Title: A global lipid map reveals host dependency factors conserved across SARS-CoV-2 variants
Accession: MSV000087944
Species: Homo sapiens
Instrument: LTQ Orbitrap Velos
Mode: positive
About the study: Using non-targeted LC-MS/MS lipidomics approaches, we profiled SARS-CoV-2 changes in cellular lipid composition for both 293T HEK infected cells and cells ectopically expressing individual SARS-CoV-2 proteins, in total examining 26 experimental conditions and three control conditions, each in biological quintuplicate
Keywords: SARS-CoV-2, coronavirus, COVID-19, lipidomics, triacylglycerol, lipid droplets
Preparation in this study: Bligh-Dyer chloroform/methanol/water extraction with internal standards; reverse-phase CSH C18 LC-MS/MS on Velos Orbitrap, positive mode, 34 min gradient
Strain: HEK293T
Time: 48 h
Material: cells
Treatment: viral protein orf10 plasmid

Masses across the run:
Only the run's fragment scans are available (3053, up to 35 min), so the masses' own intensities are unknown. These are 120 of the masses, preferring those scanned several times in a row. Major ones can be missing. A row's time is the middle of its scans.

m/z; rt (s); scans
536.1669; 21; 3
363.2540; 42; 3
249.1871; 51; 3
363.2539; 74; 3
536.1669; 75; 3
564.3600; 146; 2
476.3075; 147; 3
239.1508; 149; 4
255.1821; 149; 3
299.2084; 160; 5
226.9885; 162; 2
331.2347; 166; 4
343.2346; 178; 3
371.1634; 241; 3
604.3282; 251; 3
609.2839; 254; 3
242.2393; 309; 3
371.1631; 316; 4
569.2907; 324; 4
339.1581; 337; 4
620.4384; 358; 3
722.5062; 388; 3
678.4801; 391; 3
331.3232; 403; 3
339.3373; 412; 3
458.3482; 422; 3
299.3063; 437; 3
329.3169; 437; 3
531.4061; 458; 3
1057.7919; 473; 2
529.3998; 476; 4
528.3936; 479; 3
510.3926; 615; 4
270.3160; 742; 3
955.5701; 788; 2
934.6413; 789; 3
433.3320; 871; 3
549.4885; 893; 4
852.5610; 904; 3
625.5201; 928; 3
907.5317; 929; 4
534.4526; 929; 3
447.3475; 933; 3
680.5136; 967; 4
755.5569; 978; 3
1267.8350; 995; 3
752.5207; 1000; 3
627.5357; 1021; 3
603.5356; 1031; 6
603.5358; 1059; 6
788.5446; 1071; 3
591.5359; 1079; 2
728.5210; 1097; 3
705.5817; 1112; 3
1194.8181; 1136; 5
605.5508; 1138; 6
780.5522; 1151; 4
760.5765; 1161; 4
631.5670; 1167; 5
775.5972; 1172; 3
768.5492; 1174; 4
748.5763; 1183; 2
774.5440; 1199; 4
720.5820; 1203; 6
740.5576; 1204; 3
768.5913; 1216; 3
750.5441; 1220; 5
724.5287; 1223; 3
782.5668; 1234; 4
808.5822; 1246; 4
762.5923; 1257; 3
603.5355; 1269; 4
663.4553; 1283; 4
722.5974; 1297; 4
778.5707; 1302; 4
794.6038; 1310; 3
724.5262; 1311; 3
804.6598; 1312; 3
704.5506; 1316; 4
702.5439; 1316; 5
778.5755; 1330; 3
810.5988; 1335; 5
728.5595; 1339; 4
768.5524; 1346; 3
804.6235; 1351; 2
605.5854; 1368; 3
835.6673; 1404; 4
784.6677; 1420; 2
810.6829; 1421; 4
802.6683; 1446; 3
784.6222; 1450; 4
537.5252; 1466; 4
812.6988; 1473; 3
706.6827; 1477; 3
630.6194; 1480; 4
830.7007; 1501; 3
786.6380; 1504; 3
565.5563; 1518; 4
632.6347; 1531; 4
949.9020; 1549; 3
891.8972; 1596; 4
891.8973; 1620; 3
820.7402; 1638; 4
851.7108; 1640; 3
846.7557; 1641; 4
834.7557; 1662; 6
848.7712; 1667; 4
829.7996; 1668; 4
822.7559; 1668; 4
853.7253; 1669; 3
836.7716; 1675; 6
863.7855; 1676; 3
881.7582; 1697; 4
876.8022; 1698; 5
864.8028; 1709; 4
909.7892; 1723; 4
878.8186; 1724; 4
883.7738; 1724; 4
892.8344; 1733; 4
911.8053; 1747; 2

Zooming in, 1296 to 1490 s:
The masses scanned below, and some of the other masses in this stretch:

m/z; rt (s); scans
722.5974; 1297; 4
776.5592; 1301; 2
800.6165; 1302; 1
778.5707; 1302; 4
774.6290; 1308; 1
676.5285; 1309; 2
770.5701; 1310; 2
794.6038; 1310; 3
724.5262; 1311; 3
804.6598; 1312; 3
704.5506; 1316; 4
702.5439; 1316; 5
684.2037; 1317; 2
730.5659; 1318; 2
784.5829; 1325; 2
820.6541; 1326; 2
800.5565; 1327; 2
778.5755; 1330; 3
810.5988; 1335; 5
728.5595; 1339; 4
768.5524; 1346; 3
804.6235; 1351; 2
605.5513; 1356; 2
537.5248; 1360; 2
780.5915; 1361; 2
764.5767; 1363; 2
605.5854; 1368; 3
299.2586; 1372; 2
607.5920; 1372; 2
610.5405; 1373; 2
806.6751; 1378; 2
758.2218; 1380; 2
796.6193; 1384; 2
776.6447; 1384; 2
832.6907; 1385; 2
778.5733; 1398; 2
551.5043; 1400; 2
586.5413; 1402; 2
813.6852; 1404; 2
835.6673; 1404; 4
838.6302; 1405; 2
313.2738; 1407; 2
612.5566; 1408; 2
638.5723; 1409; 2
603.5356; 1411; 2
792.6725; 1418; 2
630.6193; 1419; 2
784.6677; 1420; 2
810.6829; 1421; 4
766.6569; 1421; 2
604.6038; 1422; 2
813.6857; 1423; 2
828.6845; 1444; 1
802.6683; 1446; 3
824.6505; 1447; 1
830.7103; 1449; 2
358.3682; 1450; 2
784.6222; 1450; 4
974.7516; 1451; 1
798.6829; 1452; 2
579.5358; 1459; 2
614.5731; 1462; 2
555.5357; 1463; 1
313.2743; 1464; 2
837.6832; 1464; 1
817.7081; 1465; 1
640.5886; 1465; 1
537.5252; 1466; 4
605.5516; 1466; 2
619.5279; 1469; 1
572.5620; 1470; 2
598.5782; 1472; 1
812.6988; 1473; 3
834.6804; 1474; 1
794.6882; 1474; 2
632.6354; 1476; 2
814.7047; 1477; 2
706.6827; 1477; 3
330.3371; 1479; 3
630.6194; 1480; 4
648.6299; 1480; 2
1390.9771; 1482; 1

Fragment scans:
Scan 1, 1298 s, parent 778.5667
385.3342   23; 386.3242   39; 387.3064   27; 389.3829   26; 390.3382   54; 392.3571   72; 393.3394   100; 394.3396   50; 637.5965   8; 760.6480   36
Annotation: Composition C45H79NO7P+; not identified further. The selected precursor is its M+2 isotope peak.

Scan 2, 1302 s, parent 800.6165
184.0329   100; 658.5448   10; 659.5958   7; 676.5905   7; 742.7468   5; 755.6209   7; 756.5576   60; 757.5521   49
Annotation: Tentative composition C45H87NO8P+.

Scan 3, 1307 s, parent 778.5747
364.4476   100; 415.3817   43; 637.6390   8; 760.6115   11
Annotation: Composition C45H81NO7P+; not identified further. A better scan would help confirm this. Much of the strong signal is not assigned to this ion.

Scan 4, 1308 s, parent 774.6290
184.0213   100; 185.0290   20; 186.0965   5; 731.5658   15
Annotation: Tentative composition C44H87NO7P+. The selected precursor is its M+2 isotope peak.

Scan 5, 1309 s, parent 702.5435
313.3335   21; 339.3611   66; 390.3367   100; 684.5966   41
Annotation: A weak lead: PE 34:0, C39H78NO8P, [M+H-H2O]+.
Assigned peaks:
390.3367: C25H44NO2+

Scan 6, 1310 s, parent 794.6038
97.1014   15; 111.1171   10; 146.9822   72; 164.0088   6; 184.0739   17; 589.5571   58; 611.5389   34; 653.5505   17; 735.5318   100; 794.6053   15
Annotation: A weak lead: PC O-36:2, C44H86NO7P, [M+Na]+.
Assigned peaks:
97.1014: C7H13+
111.1171: C8H15+
146.9822: C2H5NaO4P+
164.0088: C2H8NNaO4P+
589.5571: C39H73O3+
735.5318: C41H77NaO7P+ loss of C3H9N
794.6053: C44H86NNaO7P+ (precursor)

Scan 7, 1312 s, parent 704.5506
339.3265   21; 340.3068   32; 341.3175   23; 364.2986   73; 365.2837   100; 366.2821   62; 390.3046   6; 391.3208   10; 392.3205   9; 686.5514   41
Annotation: Tentative composition C39H77NO7P+. The selected precursor is its M+2 isotope peak.

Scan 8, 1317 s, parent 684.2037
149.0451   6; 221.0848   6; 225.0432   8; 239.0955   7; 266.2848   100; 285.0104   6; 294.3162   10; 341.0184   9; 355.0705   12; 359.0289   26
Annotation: Reads as siloxane background ion.

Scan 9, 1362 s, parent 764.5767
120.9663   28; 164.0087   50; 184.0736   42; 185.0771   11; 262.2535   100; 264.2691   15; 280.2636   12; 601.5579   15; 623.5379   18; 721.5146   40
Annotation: No confident formula. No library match.

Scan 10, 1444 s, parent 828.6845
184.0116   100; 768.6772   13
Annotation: Tentative composition C48H95NO7P+. A better scan would help confirm this.

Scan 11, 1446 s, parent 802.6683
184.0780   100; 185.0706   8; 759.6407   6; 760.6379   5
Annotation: Composition C46H93NO7P+; not identified further. A better scan would help confirm this.

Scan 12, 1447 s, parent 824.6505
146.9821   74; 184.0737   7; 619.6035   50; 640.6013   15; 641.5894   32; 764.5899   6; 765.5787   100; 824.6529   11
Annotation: Tentative composition C46H92NNaO7P+. Likely class: Glycerophospholipids.
Assigned peaks:
146.9821: C2H5NaO4P+
640.6013: C41H79NNaO2+
641.5894: C43H77O3+
765.5787: C43H83NaO7P+ loss of C3H9N
824.6529: C46H92NNaO7P+ (precursor)

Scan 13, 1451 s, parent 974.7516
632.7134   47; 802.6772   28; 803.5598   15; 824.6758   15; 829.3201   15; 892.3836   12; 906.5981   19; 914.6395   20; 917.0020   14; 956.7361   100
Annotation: Tentative composition C54H104NO13+.

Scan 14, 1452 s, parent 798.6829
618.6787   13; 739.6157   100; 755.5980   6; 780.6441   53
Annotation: Tentative composition C47H92NO8+. A better scan would help confirm this.

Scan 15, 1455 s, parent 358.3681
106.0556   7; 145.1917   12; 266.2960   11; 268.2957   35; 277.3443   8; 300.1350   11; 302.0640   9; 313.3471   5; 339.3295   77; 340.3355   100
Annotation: Composition C22H48NO2+; not identified further.

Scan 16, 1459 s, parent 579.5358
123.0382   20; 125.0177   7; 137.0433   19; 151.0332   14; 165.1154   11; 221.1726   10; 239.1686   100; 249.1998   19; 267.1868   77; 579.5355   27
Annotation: Composition C37H71O4+; not identified further. A better scan would help confirm this. Much of the strong signal is not assigned to this ion.

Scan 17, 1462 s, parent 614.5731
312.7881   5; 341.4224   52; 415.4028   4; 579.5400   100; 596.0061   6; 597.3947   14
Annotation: Tentative composition C37H76NO5+.

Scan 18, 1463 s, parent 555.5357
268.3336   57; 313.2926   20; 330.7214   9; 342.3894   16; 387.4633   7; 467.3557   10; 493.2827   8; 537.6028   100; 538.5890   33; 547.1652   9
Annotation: Tentative composition C35H71O4+. Another ion of the same compound would help confirm this. Much of the strong signal is not assigned to this ion.

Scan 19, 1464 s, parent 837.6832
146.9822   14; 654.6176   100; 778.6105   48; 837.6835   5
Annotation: Likely the lipid SM 42:1;O2 (C47H95N2O6P, [M+Na]+).
Assigned peaks:
146.9822: C2H5NaO4P+
778.6105: C44H86NNaO6P+ loss of C3H9N
837.6835: C47H95N2NaO6P+ (precursor)

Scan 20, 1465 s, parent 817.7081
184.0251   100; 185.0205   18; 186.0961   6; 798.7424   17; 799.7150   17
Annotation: Tentative composition C47H96N2O6P+. The selected precursor is its M+2 isotope peak.

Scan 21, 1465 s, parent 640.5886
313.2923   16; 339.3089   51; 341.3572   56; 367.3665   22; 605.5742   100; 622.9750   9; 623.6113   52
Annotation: A weak lead: Cer 39:1;O4, C39H77NO5, [M+H]+. Much of the strong signal is not assigned to this ion.

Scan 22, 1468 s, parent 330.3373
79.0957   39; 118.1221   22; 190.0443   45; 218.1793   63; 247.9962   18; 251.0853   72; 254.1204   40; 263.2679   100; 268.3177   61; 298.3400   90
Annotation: Tentative composition C20H44NO2+. Much of the strong signal is not assigned to this ion.

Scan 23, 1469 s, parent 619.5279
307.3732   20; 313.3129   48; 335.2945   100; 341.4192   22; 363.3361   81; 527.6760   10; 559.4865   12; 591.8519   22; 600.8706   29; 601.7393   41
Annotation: Tentative composition C37H72NaO5+. Another ion of the same compound would help confirm this.

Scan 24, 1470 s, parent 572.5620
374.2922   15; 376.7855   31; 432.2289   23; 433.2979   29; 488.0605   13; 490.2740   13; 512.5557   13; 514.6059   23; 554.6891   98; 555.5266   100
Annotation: Tentative composition C35H74NO4+. A better scan would help confirm this.

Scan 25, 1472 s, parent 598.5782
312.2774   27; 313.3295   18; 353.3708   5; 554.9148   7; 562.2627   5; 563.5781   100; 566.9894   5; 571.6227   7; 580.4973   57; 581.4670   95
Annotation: Tentative composition C37H76NO4+. A better scan would help confirm this. Much of the strong signal is not assigned to this ion.

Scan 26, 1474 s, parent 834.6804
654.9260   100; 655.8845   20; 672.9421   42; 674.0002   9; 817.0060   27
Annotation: Composition C48H93NNaO8+; not identified further. Another ion of the same compound would help confirm this.

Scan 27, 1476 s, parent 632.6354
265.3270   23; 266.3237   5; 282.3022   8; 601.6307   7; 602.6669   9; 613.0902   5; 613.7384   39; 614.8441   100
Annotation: Composition C42H82NO2+; not identified further. A better scan would help confirm this. Much of the strong signal is not assigned to this ion.

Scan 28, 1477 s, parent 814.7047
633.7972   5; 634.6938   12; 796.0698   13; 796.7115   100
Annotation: Composition C48H94NO8+; not identified further. The selected precursor is its M+2 isotope peak.

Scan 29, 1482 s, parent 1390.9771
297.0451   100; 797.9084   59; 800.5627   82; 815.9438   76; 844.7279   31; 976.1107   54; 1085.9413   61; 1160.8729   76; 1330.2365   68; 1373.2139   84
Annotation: Tentative composition C75H142NO17P2+. A better scan would help confirm this.

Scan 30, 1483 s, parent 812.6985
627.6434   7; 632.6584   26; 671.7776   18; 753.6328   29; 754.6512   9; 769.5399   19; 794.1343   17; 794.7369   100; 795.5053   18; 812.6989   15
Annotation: Tentative composition C48H94NO8+. A better scan would help confirm this. Much of the strong signal is not assigned to this ion.

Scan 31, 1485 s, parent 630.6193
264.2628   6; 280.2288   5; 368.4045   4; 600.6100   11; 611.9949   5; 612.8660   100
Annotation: Tentative composition C42H80NO2+. Much of the strong signal is not assigned to this ion.

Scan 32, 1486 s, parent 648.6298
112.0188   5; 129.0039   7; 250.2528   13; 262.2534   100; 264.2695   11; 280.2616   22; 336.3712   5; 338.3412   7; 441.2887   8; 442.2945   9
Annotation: Ion C42H82NO3+, likely [M+H]+ of C42H81NO3; structure open. A better scan would help confirm this.
Assigned peaks:
250.2528: C17H32N+
262.2534: C18H32N+
264.2695: C18H34N+
338.3412: C22H44NO+

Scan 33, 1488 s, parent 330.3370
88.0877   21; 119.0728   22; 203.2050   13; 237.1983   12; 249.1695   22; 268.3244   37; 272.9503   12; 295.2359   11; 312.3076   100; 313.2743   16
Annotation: Tentative composition C20H44NO2+. Much of the strong signal is not assigned to this ion.

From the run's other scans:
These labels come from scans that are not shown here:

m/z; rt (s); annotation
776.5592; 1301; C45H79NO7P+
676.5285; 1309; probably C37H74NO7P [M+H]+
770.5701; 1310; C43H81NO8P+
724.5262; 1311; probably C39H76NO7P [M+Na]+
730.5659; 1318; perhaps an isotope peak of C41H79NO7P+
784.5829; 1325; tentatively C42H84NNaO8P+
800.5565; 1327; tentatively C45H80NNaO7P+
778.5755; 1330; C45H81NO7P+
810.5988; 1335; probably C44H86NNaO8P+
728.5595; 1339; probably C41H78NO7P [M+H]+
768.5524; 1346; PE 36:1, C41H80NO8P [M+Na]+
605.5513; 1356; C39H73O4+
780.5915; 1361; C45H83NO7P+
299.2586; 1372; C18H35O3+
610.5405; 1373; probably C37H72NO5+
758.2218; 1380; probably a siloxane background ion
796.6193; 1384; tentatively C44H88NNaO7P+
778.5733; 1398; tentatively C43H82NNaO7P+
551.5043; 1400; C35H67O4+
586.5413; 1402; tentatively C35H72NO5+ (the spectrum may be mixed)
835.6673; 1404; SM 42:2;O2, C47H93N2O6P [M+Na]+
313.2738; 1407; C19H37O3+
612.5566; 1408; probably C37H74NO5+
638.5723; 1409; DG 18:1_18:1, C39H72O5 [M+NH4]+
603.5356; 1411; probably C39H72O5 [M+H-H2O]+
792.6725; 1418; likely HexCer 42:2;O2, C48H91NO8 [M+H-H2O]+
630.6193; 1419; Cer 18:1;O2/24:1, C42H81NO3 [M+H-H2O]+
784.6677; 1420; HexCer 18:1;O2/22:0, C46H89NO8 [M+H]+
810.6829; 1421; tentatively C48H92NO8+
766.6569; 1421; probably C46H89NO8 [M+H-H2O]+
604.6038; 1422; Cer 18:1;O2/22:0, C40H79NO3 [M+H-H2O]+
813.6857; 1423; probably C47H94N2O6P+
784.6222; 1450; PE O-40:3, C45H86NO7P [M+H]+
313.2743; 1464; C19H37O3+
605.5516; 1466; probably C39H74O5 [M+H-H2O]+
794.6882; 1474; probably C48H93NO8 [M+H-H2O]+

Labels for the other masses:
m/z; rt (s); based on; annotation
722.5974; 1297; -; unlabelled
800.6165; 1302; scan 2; tentatively C45H87NO8P+
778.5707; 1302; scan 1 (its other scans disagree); perhaps an isotope peak of C45H79NO7P+
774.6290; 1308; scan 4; perhaps an isotope peak of C44H87NO7P+
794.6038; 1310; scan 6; tentatively PC O-36:2, C44H86NO7P [M+Na]+
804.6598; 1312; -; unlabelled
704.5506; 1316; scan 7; perhaps an isotope peak of C39H77NO7P+
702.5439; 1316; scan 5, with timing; tentatively PE 34:0, C39H78NO8P [M+H-H2O]+, though it may just be [M+H]+ of the molecule that gives 724.5262 (C39H76NO7P)
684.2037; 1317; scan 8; probably a siloxane background ion
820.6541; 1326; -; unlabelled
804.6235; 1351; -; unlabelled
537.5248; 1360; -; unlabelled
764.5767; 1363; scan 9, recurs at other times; unlabelled (perhaps background, or a peak's tail)
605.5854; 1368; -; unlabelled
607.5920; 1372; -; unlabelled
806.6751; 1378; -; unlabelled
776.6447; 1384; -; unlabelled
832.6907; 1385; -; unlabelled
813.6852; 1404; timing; probably [M+H]+ of the molecule that gives 835.6673 (SM 42:2;O2)
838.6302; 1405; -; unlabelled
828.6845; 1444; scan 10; tentatively C48H95NO7P+
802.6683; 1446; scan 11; probably C46H93NO7P+
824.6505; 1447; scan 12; tentatively C46H92NNaO7P+
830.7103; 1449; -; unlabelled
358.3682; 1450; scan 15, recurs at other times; probably C22H48NO2+ (perhaps background, or a peak's tail)
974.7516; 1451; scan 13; tentatively C54H104NO13+
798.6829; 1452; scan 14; tentatively C47H92NO8+
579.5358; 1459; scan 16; probably C37H71O4+ (the spectrum may be mixed)
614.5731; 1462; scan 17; tentatively C37H76NO5+
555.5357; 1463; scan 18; tentatively C35H71O4+ (the spectrum may be mixed)
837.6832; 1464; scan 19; likely SM 42:1;O2, C47H95N2O6P [M+Na]+
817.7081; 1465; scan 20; perhaps an isotope peak of C47H96N2O6P+
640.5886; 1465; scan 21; tentatively Cer 39:1;O4, C39H77NO5 [M+H]+ (the spectrum may be mixed)
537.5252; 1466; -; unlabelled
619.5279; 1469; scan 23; tentatively C37H72NaO5+
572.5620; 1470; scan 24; tentatively C35H74NO4+
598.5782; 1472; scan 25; tentatively C37H76NO4+ (the spectrum may be mixed)
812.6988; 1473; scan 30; tentatively C48H94NO8+ (the spectrum may be mixed)
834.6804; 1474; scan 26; probably C48H93NNaO8+
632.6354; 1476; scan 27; probably C42H82NO2+ (the spectrum may be mixed)
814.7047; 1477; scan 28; perhaps an isotope peak of C48H94NO8+
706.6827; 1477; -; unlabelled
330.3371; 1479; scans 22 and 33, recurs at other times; tentatively C20H44NO2+ (the spectrum may be mixed) (perhaps background, or a peak's tail)
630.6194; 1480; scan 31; tentatively C42H80NO2+ (the spectrum may be mixed)
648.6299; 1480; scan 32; probably C42H81NO3 [M+H]+
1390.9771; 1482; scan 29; tentatively C75H142NO17P2+

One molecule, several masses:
- At 1404 s, 2 masses probably come from one molecule, SM 42:2;O2 (C47H93N2O6P): 835.6673 [M+Na]+ and 813.6852 [M+H]+.